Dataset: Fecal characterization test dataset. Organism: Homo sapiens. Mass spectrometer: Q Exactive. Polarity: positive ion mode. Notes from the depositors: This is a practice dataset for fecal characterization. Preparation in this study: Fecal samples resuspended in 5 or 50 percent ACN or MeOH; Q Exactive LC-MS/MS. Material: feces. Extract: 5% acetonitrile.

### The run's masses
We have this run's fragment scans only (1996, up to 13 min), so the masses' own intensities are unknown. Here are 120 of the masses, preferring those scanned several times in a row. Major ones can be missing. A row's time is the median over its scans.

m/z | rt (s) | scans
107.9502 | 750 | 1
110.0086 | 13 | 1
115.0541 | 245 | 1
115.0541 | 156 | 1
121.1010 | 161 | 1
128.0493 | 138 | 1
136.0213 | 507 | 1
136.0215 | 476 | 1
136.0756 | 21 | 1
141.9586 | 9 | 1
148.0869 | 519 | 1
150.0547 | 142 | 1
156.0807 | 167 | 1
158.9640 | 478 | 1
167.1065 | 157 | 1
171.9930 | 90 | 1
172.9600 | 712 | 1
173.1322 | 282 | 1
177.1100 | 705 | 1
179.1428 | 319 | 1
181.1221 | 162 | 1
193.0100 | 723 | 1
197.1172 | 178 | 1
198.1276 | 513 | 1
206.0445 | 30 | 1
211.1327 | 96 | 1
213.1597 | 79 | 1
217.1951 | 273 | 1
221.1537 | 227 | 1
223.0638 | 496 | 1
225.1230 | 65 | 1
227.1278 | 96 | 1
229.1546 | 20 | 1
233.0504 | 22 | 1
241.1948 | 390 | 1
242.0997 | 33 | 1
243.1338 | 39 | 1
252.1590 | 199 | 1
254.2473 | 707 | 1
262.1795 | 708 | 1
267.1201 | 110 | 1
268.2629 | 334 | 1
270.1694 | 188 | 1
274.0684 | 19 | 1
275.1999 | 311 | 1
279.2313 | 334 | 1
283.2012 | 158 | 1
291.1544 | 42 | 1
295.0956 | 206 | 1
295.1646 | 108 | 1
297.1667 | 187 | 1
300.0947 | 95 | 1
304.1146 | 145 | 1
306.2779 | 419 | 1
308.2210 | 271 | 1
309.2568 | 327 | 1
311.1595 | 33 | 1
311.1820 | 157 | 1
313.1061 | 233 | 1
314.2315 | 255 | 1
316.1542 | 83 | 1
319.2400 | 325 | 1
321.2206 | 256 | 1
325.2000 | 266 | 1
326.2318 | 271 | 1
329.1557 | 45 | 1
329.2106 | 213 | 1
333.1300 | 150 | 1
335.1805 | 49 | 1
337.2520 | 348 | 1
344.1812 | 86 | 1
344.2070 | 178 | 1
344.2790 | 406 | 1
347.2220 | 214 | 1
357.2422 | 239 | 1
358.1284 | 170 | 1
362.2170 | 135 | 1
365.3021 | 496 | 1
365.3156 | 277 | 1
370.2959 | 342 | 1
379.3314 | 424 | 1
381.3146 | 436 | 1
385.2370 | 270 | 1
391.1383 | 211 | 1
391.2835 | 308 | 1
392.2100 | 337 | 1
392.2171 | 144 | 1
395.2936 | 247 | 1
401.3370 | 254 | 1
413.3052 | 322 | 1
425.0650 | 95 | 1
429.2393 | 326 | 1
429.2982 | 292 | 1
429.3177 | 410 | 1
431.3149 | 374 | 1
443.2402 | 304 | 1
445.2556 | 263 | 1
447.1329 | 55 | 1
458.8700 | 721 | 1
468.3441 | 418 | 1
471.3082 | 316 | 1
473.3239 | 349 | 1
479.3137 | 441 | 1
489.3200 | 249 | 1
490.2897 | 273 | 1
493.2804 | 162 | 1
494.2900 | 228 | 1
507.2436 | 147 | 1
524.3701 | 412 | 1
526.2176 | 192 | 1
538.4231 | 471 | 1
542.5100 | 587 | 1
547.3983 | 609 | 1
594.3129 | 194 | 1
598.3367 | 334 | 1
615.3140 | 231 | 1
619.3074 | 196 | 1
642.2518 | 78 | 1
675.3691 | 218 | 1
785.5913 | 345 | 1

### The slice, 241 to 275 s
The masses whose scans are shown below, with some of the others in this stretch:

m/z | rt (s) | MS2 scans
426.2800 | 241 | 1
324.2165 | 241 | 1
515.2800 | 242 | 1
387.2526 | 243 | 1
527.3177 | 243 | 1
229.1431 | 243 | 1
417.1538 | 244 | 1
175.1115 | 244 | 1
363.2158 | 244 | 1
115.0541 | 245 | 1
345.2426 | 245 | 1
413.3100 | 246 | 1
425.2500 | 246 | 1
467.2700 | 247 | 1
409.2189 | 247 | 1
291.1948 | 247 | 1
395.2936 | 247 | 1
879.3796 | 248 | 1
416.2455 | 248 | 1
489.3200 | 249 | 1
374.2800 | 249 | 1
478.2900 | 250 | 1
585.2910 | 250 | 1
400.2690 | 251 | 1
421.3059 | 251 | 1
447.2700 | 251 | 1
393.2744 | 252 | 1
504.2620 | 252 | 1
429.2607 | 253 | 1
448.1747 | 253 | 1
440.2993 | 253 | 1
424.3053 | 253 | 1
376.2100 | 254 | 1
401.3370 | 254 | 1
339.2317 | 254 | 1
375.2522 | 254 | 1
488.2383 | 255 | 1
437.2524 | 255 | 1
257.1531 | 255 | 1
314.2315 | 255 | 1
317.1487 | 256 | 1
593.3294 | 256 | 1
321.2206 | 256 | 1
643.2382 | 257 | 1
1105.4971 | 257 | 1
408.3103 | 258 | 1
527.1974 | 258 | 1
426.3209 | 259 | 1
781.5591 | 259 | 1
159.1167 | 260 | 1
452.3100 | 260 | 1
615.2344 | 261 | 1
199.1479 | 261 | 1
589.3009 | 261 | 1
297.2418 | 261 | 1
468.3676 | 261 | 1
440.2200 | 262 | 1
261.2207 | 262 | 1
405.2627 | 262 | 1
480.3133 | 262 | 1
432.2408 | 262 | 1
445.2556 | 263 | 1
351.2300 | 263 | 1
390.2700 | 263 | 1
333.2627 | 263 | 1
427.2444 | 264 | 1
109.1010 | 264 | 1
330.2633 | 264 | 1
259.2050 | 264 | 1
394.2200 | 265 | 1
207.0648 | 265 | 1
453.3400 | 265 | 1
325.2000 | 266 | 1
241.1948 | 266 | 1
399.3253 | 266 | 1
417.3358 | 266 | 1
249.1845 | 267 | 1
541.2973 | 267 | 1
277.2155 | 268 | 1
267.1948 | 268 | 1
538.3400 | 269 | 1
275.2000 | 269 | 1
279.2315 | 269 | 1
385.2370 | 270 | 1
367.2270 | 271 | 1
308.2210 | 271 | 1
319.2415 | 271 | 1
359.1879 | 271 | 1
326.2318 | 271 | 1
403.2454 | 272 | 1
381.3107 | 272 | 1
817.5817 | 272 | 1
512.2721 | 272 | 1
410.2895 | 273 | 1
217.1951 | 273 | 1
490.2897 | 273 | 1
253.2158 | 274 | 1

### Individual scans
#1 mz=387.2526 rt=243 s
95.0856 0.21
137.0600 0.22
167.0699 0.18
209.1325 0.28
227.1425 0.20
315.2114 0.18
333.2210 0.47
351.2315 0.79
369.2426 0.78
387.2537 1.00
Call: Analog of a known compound (CC(CCC(=O)O)C1CCC2C3C(=O)CC4CC(=O)CCC4(C)C3CCC12C); mass difference -2.0157, -H2. Formula C24H34O4, [M+H]+. The formula is firmer than the structure.
Peak assignments: 95.0856 C7H11+; 209.1325 C16H17+; 227.1425 C16H19O+; 315.2114 C24H27+; 333.2210 C24H29O+ (loss of 3 H2O); 351.2315 C24H31O2+ (loss of 2 H2O); 369.2426 C24H33O3+ (loss of H2O); 387.2537 C24H35O4+ precursor

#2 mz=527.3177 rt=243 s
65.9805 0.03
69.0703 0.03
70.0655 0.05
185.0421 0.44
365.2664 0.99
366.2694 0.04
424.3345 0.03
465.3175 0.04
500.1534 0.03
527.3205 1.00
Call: Likely formula C26H48O9 ([M+Na]+, ion C26H48NaO9+).
Peak assignments: 185.0421 C6H10NaO5+; 365.2664 C20H38NaO4+; 465.3175 C25H46NaO6+ (loss of CH2O3); 527.3205 C26H48NaO9+ precursor

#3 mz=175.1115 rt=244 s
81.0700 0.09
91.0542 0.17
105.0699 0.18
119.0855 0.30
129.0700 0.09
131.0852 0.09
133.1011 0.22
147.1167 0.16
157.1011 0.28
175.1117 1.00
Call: Composition C12H15O+; not identified further. May be an in-source fragment.
Peak assignments: 81.0700 C6H9+ (loss of C6H6O); 91.0542 C7H7+ (loss of C5H8O); 105.0699 C8H9+ (loss of C4H6O); 119.0855 C9H11+ (loss of C3H4O); 129.0700 C10H9+ (loss of C2H6O); 131.0852 C10H11+ (loss of C2H4O); 133.1011 C10H13+ (loss of C2H2O); 147.1167 C11H15+ (loss of CO); 157.1011 C12H13+ (loss of H2O); 175.1117 C12H15O+ precursor

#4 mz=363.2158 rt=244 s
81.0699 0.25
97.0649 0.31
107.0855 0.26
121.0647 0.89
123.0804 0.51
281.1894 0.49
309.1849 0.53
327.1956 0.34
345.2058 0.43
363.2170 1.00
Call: Likely formula C21H30O5 ([M+H]+, ion C21H31O5+). Class: Steroids and steroid derivatives.
Candidates for C21H30O5 [M+H]+, with the chance of each: Hydrocortisone, CC12CCC(=O)C=C1CCC1C2C(O)CC2(C)C1CCC2(O)C(=O)CO: 13%; 6-Hydroxycorticosterone, CC12CCC(=O)C=C1C(O)CC1C2C(O)CC2(C)C(C(=O)CO)CCC12: 7%; CC12CCC(=O)C=C1CCC1C2C(O)CC2(C=O)C(C(O)CO)CCC12: 6%; CC12CCC(=O)C=C1CCC1C2C(O)CC2(C)C(C(=O)C(O)O)CCC12: 5%; other: 69%
Peak assignments: 81.0699 C6H9+; 97.0649 C6H9O+; 107.0855 C8H11+; 121.0647 C8H9O+; 123.0804 C8H11O+; 281.1894 C20H25O+; 309.1849 C21H25O2+ (loss of 3 H2O); 327.1956 C21H27O3+ (loss of 2 H2O); 345.2058 C21H29O4+ (loss of H2O); 363.2170 C21H31O5+ precursor

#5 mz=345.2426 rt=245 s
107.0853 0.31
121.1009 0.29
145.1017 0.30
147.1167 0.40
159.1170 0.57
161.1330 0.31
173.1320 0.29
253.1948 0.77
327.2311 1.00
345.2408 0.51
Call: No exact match. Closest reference: Deoxycholic acid, CC(CCC(=O)O)C1CCC2C3CCC4CC(O)CCC4(C)C3CC(O)C12C ([M+H-H2O]+ 375.2894), shifted by -30.0470 (-C2H6). That gives C22H33O3+. The scaffold is a hypothesis.
Peak assignments: 107.0853 C8H11+; 121.1009 C9H13+; 145.1017 C11H13+; 147.1167 C11H15+; 159.1170 C12H15+; 161.1330 C12H17+; 173.1320 C13H17+; 327.2311 C22H31O2+ (loss of H2O); 345.2408 C22H33O3+ precursor

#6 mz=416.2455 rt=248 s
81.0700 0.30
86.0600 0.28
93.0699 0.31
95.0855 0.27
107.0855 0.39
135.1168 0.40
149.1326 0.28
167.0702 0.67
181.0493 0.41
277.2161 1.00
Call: Formula only (level 4): C21H37NO5S, [M+H]+.
Peak assignments: 81.0700 C6H9+; 86.0600 C4H8NO+; 93.0699 C7H9+; 95.0855 C7H11+; 107.0855 C8H11+; 135.1168 C10H15+; 149.1326 C11H17+; 167.0702 C9H11O3+; 181.0493 C9H9O4+; 277.2161 C18H29O2+

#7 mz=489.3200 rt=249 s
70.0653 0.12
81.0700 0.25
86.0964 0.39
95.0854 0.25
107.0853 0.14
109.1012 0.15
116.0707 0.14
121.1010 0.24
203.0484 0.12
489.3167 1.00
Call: Small ions: 121.1010 C9H13+, 116.0707 C5H10NO2+, 109.1012 C8H13+, 107.0853 C8H11+, 95.0854 C7H11+, 86.0964 C5H12N+, 81.0700 C6H9+, 70.0653 C4H8N+.

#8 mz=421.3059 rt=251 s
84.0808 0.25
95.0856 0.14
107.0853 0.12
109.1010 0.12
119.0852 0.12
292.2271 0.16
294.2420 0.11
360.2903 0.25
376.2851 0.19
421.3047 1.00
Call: Best ion formula, uncertain: C24H41N2O4+.
Peak assignments: 84.0808 C5H10N+; 95.0856 C7H11+; 107.0853 C8H11+; 109.1010 C8H13+; 119.0852 C9H11+; 292.2271 C18H30NO2+; 294.2420 C18H32NO2+; 360.2903 C23H38NO2+ (loss of CH3NO2); 376.2851 C23H38NO3+ (loss of CH3NO); 421.3047 C24H41N2O4+ precursor

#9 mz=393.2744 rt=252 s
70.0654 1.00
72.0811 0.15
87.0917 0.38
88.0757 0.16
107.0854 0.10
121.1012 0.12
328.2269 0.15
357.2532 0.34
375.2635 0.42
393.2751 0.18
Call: Likely formula C22H36N2O4 ([M+H]+, ion C22H37N2O4+).
Peak assignments: 70.0654 C4H8N+; 72.0811 C4H10N+; 87.0917 C4H11N2+; 88.0757 C4H10NO+; 107.0854 C8H11+; 121.1012 C9H13+; 328.2269 C21H30NO2+; 357.2532 C22H33N2O2+ (loss of 2 H2O); 375.2635 C22H35N2O3+ (loss of H2O); 393.2751 C22H37N2O4+ precursor

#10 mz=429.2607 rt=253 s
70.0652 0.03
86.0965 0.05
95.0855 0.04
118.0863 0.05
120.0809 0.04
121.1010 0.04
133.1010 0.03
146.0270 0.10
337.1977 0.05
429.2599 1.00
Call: Ranked ion formulas (unconfirmed): C22H41N2O2S2+, score 0.14. Small ions: 133.1010 C10H13+, 121.1010 C9H13+, 120.0809 C8H10N+, 118.0863 C5H12NO2+, 95.0855 C7H11+, 86.0965 C5H12N+, 70.0652 C4H8N+.

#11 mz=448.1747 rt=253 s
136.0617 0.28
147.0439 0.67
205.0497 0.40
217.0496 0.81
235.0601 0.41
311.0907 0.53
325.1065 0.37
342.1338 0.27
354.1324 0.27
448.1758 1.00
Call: Likely formula C26H25NO6 ([M+H]+, ion C26H26NO6+).
Peak assignments: 147.0439 C9H7O2+; 205.0497 C11H9O4+; 217.0496 C12H9O4+; 235.0601 C12H11O5+; 311.0907 C18H15O5+; 325.1065 C19H17O5+; 342.1338 C19H20NO5+; 354.1324 C20H20NO5+ (loss of C6H6O); 448.1758 C26H26NO6+ precursor

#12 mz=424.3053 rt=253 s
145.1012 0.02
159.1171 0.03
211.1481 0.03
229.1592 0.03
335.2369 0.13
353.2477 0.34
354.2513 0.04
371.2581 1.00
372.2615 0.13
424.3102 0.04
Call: [M+NH4]+ of C24H38O5; probably 3-Dehydrocholic acid, CC(CCC(=O)O)C1CCC2C3C(O)CC4CC(=O)CCC4(C)C3CC(O)C12C or a near isomer. Class: Steroids and steroid derivatives.
Candidates for C24H38O5 [M+NH4]+, with the chance of each: 3-Dehydrocholic acid, CC(CCC(=O)O)C1CCC2C3C(O)CC4CC(=O)CCC4(C)C3CC(O)C12C: 39%; other: 61%
Peak assignments: 335.2369 C24H31O+; 353.2477 C24H33O2+; 371.2581 C24H35O3+ (loss of 2 H2O + NH3); 424.3102 C24H42NO5+ precursor

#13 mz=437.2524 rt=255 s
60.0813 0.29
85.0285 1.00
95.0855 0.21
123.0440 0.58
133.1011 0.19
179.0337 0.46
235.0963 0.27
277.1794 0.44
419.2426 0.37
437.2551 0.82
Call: Formula only (level 4): ion C24H37O7+; adduct uncertain.
Peak assignments: 85.0285 C4H5O2+; 95.0855 C7H11+; 123.0440 C7H7O2+; 133.1011 C10H13+; 179.0337 C9H7O4+; 235.0963 C13H15O4+; 277.1794 C17H25O3+; 419.2426 C24H35O6+ (loss of H2O); 437.2551 C24H37O7+ precursor

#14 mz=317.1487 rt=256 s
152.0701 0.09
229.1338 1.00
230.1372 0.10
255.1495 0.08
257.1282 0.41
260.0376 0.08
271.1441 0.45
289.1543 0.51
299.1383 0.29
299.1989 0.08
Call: Likely formula C17H20N2O4 ([M+H]+, ion C17H21N2O4+). Class: Tetrapyrroles and derivatives.
Candidates for C17H20N2O4 [M+H]+, with the chance of each: CCC1=C(C)C(=O)NC1=Cc1[nH]c(C=O)c(CCC(=O)O)c1C (in silico): 11%; CCC1=C(C)C(=Cc2[nH]c(C=O)c(CCC(=O)O)c2C)NC1=O (in silico): 5%; other: 84%
Peak assignments: 152.0701 C8H10NO2+; 229.1338 C14H17N2O+ (loss of C3H4O3); 255.1495 C16H19N2O+ (loss of CH2O3); 257.1282 C15H17N2O2+ (loss of C2H4O2); 271.1441 C16H19N2O2+ (loss of CH2O2); 289.1543 C16H21N2O3+ (loss of CO); 299.1383 C17H19N2O3+ (loss of H2O)

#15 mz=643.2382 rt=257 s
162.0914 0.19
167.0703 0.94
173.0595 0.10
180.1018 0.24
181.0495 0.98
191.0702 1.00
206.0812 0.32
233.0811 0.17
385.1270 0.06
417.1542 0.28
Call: Likely formula C33H38O13 ([M+H]+, ion C33H39O13+). Class: Furanoid lignans.
Peak assignments: 167.0703 C9H11O3+; 173.0595 C11H9O2+; 181.0495 C9H9O4+; 191.0702 C11H11O3+; 233.0811 C13H13O4+; 385.1270 C21H21O7+; 417.1542 C22H25O8+

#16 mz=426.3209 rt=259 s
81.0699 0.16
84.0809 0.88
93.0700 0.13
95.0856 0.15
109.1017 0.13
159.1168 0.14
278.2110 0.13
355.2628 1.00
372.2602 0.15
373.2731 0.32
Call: Composition C24H44NO5+; not identified further. Class: Steroids and steroid derivatives.
Peak assignments: 81.0699 C6H9+; 93.0700 C7H9+; 95.0856 C7H11+; 109.1017 C8H13+; 159.1168 C12H15+; 278.2110 C17H28NO2+; 355.2628 C24H35O2+; 373.2731 C24H37O3+ (loss of 2 H2O + NH3)

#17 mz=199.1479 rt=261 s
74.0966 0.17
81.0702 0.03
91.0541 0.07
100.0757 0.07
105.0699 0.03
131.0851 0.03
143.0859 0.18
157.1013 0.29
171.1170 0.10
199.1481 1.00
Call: Best ion formula, uncertain: C15H19+.
Peak assignments: 81.0702 C6H9+; 91.0541 C7H7+; 105.0699 C8H9+ (loss of C7H10); 131.0851 C10H11+ (loss of C5H8); 143.0859 C11H11+ (loss of C4H8); 157.1013 C12H13+ (loss of C3H6); 171.1170 C13H15+ (loss of C2H4); 199.1481 C15H19+ precursor

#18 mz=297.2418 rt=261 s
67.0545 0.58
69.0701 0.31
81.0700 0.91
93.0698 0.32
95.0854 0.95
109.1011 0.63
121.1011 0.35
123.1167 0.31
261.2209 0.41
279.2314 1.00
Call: Composition C18H33O3+; not identified further.
Peak assignments: 67.0545 C5H7+; 69.0701 C5H9+; 81.0700 C6H9+; 93.0698 C7H9+; 95.0854 C7H11+; 109.1011 C8H13+; 121.1011 C9H13+; 123.1167 C9H15+; 261.2209 C18H29O+ (loss of 2 H2O); 279.2314 C18H31O2+ (loss of H2O)

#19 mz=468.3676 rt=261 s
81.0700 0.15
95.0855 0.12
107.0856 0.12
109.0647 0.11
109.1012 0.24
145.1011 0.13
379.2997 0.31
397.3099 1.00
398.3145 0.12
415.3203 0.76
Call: Likely formula C27H46O5 ([M+NH4]+, ion C27H50NO5+). Class: Steroids and steroid derivatives.
Peak assignments: 81.0700 C6H9+; 95.0855 C7H11+; 107.0856 C8H11+; 109.0647 C7H9O+; 109.1012 C8H13+; 145.1011 C11H13+; 379.2997 C27H39O+; 397.3099 C27H41O2+; 415.3203 C27H43O3+ (loss of 2 H2O + NH3)

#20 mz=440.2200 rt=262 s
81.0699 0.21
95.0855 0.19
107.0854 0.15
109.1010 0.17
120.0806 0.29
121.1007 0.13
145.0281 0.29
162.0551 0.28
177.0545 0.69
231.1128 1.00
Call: Ranked ion formulas (unconfirmed): C21H34N3O5S+, score 0.45. Small ions: 121.1007 C9H13+, 120.0806 C8H10N+, 109.1010 C8H13+, 107.0854 C8H11+, 95.0855 C7H11+, 81.0699 C6H9+.

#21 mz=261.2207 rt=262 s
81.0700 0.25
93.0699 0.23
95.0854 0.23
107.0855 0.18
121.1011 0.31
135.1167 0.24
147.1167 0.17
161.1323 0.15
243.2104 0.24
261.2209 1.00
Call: Composition C18H29O+; not identified further.
Peak assignments: 81.0700 C6H9+; 93.0699 C7H9+; 95.0854 C7H11+; 107.0855 C8H11+; 121.1011 C9H13+; 135.1167 C10H15+; 147.1167 C11H15+; 161.1323 C12H17+; 243.2104 C18H27+ (loss of H2O); 261.2209 C18H29O+ precursor

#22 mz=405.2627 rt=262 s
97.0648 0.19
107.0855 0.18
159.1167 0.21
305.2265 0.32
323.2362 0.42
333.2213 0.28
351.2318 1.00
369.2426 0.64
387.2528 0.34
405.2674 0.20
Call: Likely formula C24H36O5 ([M+H]+, ion C24H37O5+). Class: Steroids and steroid derivatives.
Candidates for C24H36O5 [M+H]+, with the chance of each: 12alpha-hydroxy-3,7-diketocholanic acid, CC(CCC(=O)O)C1CCC2C3C(=O)CC4CC(=O)CCC4(C)C3CC(O)C12C: 15%; 3alpha,12alpha-Dihydroxy-6-oxo-5beta-chol-7-en-24-oic Acid, CC(CCC(=O)O)C1CCC2C3=CC(=O)C4CC(O)CCC4(C)C3CC(O)C21C: 9%; 6,7-diketolithocholic acid, CC(CCC(=O)O)C1CCC2C3C(=O)C(=O)C4CC(O)CCC4(C)C3CCC12C: 4%; 3alpha-Hydroxy-1,7-dioxo-5beta-cholan-24-oic Acid, CC(CCC(=O)O)C1CCC2C3C(=O)CC4CC(O)CC(=O)C4(C)C3CCC12C: 4%; 2beta,3beta-Dihydroxy-6-oxo-5alpha-chol-7-en-24-oic acid, CC(CCC(=O)O)C1CCC2C3=CC(=O)C4CC(O)C(O)CC4(C)C3CCC21C: 3%; other: 65%
Peak assignments: 97.0648 C6H9O+; 107.0855 C8H11+; 159.1167 C12H15+; 305.2265 C23H29+; 323.2362 C23H31O+; 333.2213 C24H29O+; 351.2318 C24H31O2+ (loss of 3 H2O); 369.2426 C24H33O3+ (loss of 2 H2O); 387.2528 C24H35O4+ (loss of H2O); 405.2674 C24H37O5+ precursor

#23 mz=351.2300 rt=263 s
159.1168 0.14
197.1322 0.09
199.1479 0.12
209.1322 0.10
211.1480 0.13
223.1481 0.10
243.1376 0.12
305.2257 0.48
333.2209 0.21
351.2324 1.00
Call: Composition C24H31O2+; not identified further. Class: Steroids and steroid derivatives.
Peak assignments: 159.1168 C12H15+; 197.1322 C15H17+; 199.1479 C15H19+; 209.1322 C16H17+; 211.1480 C16H19+; 223.1481 C17H19+; 243.1376 C16H19O2+; 305.2257 C23H29+ (loss of CH2O2); 333.2209 C24H29O+ (loss of H2O); 351.2324 C24H31O2+ precursor

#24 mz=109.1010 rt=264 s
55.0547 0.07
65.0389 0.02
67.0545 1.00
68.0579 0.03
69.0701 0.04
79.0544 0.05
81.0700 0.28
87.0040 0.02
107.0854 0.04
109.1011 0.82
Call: Composition C8H13+; not identified further. May be an in-source fragment.
Peak assignments: 55.0547 C4H7+ (loss of C4H6); 67.0545 C5H7+ (loss of C3H6); 69.0701 C5H9+ (loss of C3H4); 79.0544 C6H7+ (loss of C2H6); 81.0700 C6H9+ (loss of C2H4); 109.1011 C8H13+ precursor

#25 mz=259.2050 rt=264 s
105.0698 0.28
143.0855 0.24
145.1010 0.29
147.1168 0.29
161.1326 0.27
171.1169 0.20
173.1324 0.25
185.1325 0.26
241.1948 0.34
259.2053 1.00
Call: Composition C18H27O+; not identified further. Class: Fatty Acyls.
Peak assignments: 105.0698 C8H9+; 143.0855 C11H11+; 145.1010 C11H13+; 147.1168 C11H15+; 161.1326 C12H17+ (loss of C6H10O); 171.1169 C13H15+ (loss of C5H12O); 173.1324 C13H17+ (loss of C5H10O); 185.1325 C14H17+ (loss of C4H10O); 241.1948 C18H25+ (loss of H2O); 259.2053 C18H27O+ precursor

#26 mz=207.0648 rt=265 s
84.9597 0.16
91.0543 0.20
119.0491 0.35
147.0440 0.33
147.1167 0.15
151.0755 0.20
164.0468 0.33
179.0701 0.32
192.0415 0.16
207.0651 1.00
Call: Composition C11H11O4+; not identified further.
Peak assignments: 91.0543 C7H7+; 119.0491 C8H7O+ (loss of C3H4O3); 147.0440 C9H7O2+ (loss of C2H4O2); 151.0755 C9H11O2+ (loss of C2O2); 164.0468 C9H8O3+•; 179.0701 C10H11O3+ (loss of CO); 192.0415 C10H8O4+•; 207.0651 C11H11O4+ precursor

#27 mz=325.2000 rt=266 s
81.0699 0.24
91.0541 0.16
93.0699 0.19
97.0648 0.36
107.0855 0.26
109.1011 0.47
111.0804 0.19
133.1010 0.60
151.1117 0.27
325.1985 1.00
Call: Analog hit: FA 18:2;O3 | [M+H-2H2O]+ | delta +31.9898 | +O2. Ion formula C18H29O5+. The formula is firmer than the structure.
Peak assignments: 81.0699 C6H9+; 91.0541 C7H7+; 93.0699 C7H9+; 97.0648 C6H9O+; 107.0855 C8H11+; 109.1011 C8H13+; 133.1010 C10H13+; 151.1117 C10H15O+; 325.1985 C18H29O5+ precursor

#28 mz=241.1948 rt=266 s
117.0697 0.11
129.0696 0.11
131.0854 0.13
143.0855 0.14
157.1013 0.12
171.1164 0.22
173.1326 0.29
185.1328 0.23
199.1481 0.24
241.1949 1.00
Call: Composition C18H25+; not identified further.
Peak assignments: 117.0697 C9H9+; 129.0696 C10H9+; 131.0854 C10H11+; 143.0855 C11H11+ (loss of C7H14); 157.1013 C12H13+ (loss of C6H12); 171.1164 C13H15+ (loss of C5H10); 173.1326 C13H17+ (loss of C5H8); 185.1328 C14H17+ (loss of C4H8); 199.1481 C15H19+ (loss of C3H6); 241.1949 C18H25+ precursor

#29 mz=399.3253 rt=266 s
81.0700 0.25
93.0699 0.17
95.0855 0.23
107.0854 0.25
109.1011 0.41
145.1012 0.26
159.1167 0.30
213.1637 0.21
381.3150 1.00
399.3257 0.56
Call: Composition C27H43O2+; not identified further. Class: Steroids and steroid derivatives.
Peak assignments: 81.0700 C6H9+; 93.0699 C7H9+; 95.0855 C7H11+; 107.0854 C8H11+; 109.1011 C8H13+; 145.1012 C11H13+; 159.1167 C12H15+; 213.1637 C16H21+; 381.3150 C27H41O+ (loss of H2O); 399.3257 C27H43O2+ precursor

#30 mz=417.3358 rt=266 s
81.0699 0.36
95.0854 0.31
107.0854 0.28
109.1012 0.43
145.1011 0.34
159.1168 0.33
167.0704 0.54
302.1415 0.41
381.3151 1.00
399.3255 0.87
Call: Composition C27H45O3+; not identified further. Class: Steroids and steroid derivatives.
Peak assignments: 81.0699 C6H9+; 95.0854 C7H11+; 107.0854 C8H11+; 109.1012 C8H13+; 145.1011 C11H13+; 159.1168 C12H15+; 167.0704 C9H11O3+; 381.3151 C27H41O+ (loss of 2 H2O); 399.3255 C27H43O2+ (loss of H2O)

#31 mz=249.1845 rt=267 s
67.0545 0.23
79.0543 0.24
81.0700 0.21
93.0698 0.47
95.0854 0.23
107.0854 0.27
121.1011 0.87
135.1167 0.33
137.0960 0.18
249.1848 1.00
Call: Composition C16H25O2+; not identified further.
Peak assignments: 67.0545 C5H7+; 79.0543 C6H7+; 81.0700 C6H9+; 93.0698 C7H9+; 95.0854 C7H11+; 107.0854 C8H11+; 121.1011 C9H13+; 135.1167 C10H15+; 137.0960 C9H13O+; 249.1848 C16H25O2+ precursor

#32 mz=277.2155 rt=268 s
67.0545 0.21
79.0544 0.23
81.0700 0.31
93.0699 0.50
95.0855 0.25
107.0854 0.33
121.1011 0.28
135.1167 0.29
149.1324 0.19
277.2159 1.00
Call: Composition C18H29O2+; not identified further.
Peak assignments: 67.0545 C5H7+; 79.0544 C6H7+; 81.0700 C6H9+; 93.0699 C7H9+; 95.0855 C7H11+; 107.0854 C8H11+; 121.1011 C9H13+; 135.1167 C10H15+; 149.1324 C11H17+; 277.2159 C18H29O2+ precursor

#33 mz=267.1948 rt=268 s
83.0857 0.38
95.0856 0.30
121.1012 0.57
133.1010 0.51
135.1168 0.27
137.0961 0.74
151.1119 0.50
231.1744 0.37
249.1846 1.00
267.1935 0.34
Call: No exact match. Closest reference: FA 18:2;O3 ([M+H-2H2O]+ 293.2111), shifted by -26.0157 (-C2H2). Ion formula C16H27O3+. The formula is firmer than the structure.
Peak assignments: 83.0857 C6H11+; 95.0856 C7H11+; 121.1012 C9H13+; 133.1010 C10H13+; 135.1168 C10H15+; 137.0961 C9H13O+; 151.1119 C10H15O+; 231.1744 C16H23O+ (loss of 2 H2O); 249.1846 C16H25O2+ (loss of H2O); 267.1935 C16H27O3+ precursor

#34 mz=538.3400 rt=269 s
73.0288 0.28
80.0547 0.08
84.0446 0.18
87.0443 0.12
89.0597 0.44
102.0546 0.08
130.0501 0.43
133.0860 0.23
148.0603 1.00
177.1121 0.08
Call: Ranked ion formulas (unconfirmed): C26H52NO8S+, score 0.22. Small ions: 133.0860 C6H13O3+, 130.0501 C5H8NO3+, 102.0546 C4H8NO2+, 89.0597 C4H9O2+, 87.0443 C4H7O2+, 84.0446 C4H6NO+, 73.0288 C3H5O2+.

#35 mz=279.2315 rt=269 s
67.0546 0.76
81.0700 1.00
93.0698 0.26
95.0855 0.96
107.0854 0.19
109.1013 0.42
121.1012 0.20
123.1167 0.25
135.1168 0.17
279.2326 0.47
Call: C18H30O2, seen as [M+H]+: FA 18:3. Compound class: fatty acid.
Peak assignments: 67.0546 C5H7+; 81.0700 C6H9+; 93.0698 C7H9+; 95.0855 C7H11+; 107.0854 C8H11+; 109.1013 C8H13+; 121.1012 C9H13+; 123.1167 C9H15+; 135.1168 C10H15+; 279.2326 C18H31O2+ precursor

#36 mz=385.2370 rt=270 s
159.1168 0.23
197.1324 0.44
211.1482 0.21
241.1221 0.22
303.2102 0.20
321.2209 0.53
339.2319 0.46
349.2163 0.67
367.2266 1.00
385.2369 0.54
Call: Composition C24H33O4+; not identified further. Class: Steroids and steroid derivatives.
Peak assignments: 159.1168 C12H15+; 197.1324 C15H17+; 211.1482 C16H19+; 241.1221 C16H17O2+; 303.2102 C23H27+; 321.2209 C23H29O+ (loss of CH2O2 + H2O); 339.2319 C23H31O2+ (loss of CH2O2); 349.2163 C24H29O2+ (loss of 2 H2O); 367.2266 C24H31O3+ (loss of H2O); 385.2369 C24H33O4+ precursor

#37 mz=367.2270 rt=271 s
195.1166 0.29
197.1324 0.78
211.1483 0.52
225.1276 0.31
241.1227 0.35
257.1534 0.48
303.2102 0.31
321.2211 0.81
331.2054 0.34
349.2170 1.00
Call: Composition C24H31O3+; not identified further. Class: Steroids and steroid derivatives.
Peak assignments: 195.1166 C15H15+; 197.1324 C15H17+; 211.1483 C16H19+; 225.1276 C16H17O+; 241.1227 C16H17O2+; 257.1534 C17H21O2+; 303.2102 C23H27+ (loss of CH2O2 + H2O); 321.2211 C23H29O+ (loss of CH2O2); 331.2054 C24H27O+ (loss of 2 H2O); 349.2170 C24H29O2+ (loss of H2O)

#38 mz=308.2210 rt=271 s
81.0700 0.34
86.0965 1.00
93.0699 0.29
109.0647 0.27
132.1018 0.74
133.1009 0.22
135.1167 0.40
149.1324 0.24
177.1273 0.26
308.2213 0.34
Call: Composition C18H30NO3+; not identified further. Class: Carboxylic acids and derivatives.
Peak assignments: 81.0700 C6H9+; 86.0965 C5H12N+; 93.0699 C7H9+; 109.0647 C7H9O+; 132.1018 C6H14NO2+; 133.1009 C10H13+; 135.1167 C10H15+; 149.1324 C11H17+; 177.1273 C12H17O+; 308.2213 C18H30NO3+ precursor

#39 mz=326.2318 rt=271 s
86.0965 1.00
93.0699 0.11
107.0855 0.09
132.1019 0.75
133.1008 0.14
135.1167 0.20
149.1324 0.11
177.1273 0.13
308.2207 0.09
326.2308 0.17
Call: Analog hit: JA-L-Ile | CCC=CCC1C(=O)CCC1CC(=O)NC(C(=O)O)C(C)CC | [M+H]+ | delta +2.0157 | +H2. Likely C18H31NO4, observed as [M+H]+. The link is tentative.
Peak assignments: 86.0965 C5H12N+; 93.0699 C7H9+; 107.0855 C8H11+; 132.1019 C6H14NO2+; 133.1008 C10H13+; 135.1167 C10H15+; 149.1324 C11H17+; 177.1273 C12H17O+; 308.2207 C18H30NO3+ (loss of H2O); 326.2308 C18H32NO4+ precursor

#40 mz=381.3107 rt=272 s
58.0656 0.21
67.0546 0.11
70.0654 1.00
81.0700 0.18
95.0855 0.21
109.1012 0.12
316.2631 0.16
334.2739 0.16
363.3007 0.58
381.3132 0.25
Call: Likely formula C22H40N2O3 ([M+H]+, ion C22H41N2O3+).
Peak assignments: 58.0656 C3H8N+; 67.0546 C5H7+; 70.0654 C4H8N+; 81.0700 C6H9+; 95.0855 C7H11+; 109.1012 C8H13+; 316.2631 C21H34NO+; 334.2739 C21H36NO2+ (loss of CH5NO); 363.3007 C22H39N2O2+ (loss of H2O); 381.3132 C22H41N2O3+ precursor

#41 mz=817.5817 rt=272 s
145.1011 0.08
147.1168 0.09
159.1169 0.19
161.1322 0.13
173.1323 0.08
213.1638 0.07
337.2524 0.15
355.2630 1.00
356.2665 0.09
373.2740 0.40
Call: Composition C48H81O10+; not identified further. Class: Steroids and steroid derivatives.
Peak assignments: 145.1011 C11H13+; 147.1168 C11H15+; 159.1169 C12H15+; 161.1322 C12H17+; 173.1323 C13H17+; 213.1638 C16H21+; 337.2524 C24H33O+; 355.2630 C24H35O2+; 373.2740 C24H37O3+

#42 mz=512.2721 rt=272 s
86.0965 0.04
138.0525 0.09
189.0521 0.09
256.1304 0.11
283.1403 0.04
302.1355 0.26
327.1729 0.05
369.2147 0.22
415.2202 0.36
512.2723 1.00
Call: Likely formula C26H39N3O6 ([M+Na]+, ion C26H39N3NaO6+). Class: Carboxylic acids and derivatives.
Peak assignments: 86.0965 C5H12N+; 138.0525 C5H9NNaO2+; 189.0521 C9H10NaO3+; 256.1304 C14H19NNaO2+; 283.1403 C15H20N2NaO2+; 327.1729 C24H23O+; 369.2147 C20H30N2NaO3+; 415.2202 C21H32N2NaO5+ (loss of C5H7NO); 512.2723 C26H39N3NaO6+ precursor

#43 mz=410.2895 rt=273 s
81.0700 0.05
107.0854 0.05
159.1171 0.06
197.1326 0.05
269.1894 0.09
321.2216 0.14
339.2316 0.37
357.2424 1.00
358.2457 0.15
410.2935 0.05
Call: Composition C23H40NO5+; not identified further. Class: Steroids and steroid derivatives.
Peak assignments: 81.0700 C6H9+; 107.0854 C8H11+; 159.1171 C12H15+; 197.1326 C15H17+; 321.2216 C23H29O+; 339.2316 C23H31O2+; 357.2424 C23H33O3+ (loss of 2 H2O + NH3); 410.2935 C23H40NO5+ precursor

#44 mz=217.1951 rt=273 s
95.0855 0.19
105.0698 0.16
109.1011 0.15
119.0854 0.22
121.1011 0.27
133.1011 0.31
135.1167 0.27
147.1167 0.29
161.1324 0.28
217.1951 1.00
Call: Composition C16H25+; not identified further.
Peak assignments: 95.0855 C7H11+; 105.0698 C8H9+; 109.1011 C8H13+; 119.0854 C9H11+ (loss of C7H14); 121.1011 C9H13+ (loss of C7H12); 133.1011 C10H13+ (loss of C6H12); 135.1167 C10H15+ (loss of C6H10); 147.1167 C11H15+ (loss of C5H10); 161.1324 C12H17+ (loss of C4H8); 217.1951 C16H25+ precursor

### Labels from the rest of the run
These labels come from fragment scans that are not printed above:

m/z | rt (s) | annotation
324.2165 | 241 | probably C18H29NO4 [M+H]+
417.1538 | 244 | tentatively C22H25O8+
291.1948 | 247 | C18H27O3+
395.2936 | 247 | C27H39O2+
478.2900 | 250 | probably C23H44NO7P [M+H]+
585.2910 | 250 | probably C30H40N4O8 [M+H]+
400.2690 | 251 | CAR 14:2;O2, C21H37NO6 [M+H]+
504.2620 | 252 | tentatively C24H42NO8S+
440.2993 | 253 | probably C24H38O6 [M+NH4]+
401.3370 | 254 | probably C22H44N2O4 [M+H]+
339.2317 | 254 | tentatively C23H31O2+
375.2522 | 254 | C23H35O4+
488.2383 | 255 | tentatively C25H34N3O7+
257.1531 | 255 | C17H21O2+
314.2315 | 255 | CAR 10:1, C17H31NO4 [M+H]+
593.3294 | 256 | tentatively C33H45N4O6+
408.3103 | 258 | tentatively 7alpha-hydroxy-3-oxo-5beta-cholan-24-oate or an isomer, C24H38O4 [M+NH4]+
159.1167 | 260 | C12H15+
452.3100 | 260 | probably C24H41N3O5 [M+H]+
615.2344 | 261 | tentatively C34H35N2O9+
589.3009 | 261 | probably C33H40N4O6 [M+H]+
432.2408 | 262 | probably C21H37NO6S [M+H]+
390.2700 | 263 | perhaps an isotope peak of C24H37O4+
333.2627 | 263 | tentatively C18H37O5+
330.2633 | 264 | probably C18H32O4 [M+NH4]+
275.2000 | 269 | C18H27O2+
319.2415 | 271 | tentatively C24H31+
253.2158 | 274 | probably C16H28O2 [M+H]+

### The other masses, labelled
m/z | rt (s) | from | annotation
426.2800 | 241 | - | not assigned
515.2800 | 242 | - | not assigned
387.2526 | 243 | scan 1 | probably C24H34O4 [M+H]+
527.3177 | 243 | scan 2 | probably C26H48O9 [M+Na]+
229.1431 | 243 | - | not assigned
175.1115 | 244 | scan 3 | C12H15O+
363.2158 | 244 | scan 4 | probably C21H30O5 [M+H]+
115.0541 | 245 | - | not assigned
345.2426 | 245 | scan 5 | C22H33O3+
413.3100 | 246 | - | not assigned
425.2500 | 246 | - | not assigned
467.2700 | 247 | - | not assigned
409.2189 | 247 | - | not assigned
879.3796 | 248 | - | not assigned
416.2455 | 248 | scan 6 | probably C21H37NO5S [M+H]+
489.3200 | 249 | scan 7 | not assigned
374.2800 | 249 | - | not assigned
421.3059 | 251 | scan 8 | tentatively C24H41N2O4+
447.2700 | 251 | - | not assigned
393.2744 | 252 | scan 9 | probably C22H36N2O4 [M+H]+
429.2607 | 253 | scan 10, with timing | probably [M+Na]+ of the molecule that gives 424.3053 (likely 3-Dehydrocholic acid or an isomer)
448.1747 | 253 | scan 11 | probably C26H25NO6 [M+H]+
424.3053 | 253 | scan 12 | likely 3-Dehydrocholic acid or an isomer, C24H38O5 [M+NH4]+
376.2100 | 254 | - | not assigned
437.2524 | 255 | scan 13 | C24H37O7+
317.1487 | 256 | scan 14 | probably C17H20N2O4 [M+H]+
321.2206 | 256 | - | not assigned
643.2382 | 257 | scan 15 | probably C33H38O13 [M+H]+
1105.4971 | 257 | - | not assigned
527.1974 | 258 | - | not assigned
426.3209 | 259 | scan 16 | C24H44NO5+
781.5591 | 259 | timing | probably [2M+H]+ of the molecule that gives 408.3103 (tentatively 7alpha-hydroxy-3-oxo-5beta-cholan-24-oate or an isomer)
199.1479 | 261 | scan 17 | tentatively C15H19+
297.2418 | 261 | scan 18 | C18H33O3+
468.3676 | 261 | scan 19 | probably C27H46O5 [M+NH4]+
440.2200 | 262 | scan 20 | not assigned
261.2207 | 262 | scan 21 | C18H29O+
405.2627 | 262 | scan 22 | probably C24H36O5 [M+H]+
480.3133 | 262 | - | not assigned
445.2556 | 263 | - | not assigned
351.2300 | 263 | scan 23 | C24H31O2+
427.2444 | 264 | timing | probably [M+Na]+ of the molecule that gives 405.2627 (C24H36O5)
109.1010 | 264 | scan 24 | C8H13+
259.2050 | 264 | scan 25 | C18H27O+
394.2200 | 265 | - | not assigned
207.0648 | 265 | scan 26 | C11H11O4+
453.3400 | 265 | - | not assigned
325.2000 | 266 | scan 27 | C18H29O5+
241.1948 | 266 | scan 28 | C18H25+
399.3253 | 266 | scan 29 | C27H43O2+
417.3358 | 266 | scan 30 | C27H45O3+
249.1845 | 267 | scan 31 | C16H25O2+
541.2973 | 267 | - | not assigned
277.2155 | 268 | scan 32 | C18H29O2+
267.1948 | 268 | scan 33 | C16H27O3+
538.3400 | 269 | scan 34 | not assigned
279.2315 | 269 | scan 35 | putatively FA 18:3, C18H30O2 [M+H]+
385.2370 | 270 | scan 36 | C24H33O4+
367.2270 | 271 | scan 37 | C24H31O3+
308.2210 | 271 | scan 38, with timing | probably [M+H-H2O]+ of the molecule that gives 326.2318 (C18H31NO4)
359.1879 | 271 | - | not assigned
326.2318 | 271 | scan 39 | probably C18H31NO4 [M+H]+
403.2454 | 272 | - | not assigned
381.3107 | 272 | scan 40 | probably C22H40N2O3 [M+H]+
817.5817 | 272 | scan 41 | C48H81O10+
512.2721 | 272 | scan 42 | probably C26H39N3O6 [M+Na]+
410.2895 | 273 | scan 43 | C23H40NO5+
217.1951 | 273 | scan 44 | C16H25+
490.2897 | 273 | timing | probably [M+H]+ of the molecule that gives 512.2721 (C26H39N3O6)

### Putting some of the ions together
- At 253 s, 2 masses probably come from one molecule, likely 3-Dehydrocholic acid or an isomer (C24H38O5): 424.3053 [M+NH4]+ and 429.2607 [M+Na]+.
- At 258 s, 2 masses probably come from one molecule, tentatively 7alpha-hydroxy-3-oxo-5beta-cholan-24-oate or an isomer (C24H38O4): 408.3103 [M+NH4]+ and 781.5591 [2M+H]+.
- At 262 s, 2 masses probably come from one molecule, C24H36O5: 405.2627 [M+H]+ and 427.2444 [M+Na]+.
- At 271 s, 2 masses probably come from one molecule, C18H31NO4: 326.2318 [M+H]+ and 308.2210 [M+H-H2O]+.
- At 272 s, 2 masses probably come from one molecule, C26H39N3O6: 512.2721 [M+Na]+ and 490.2897 [M+H]+.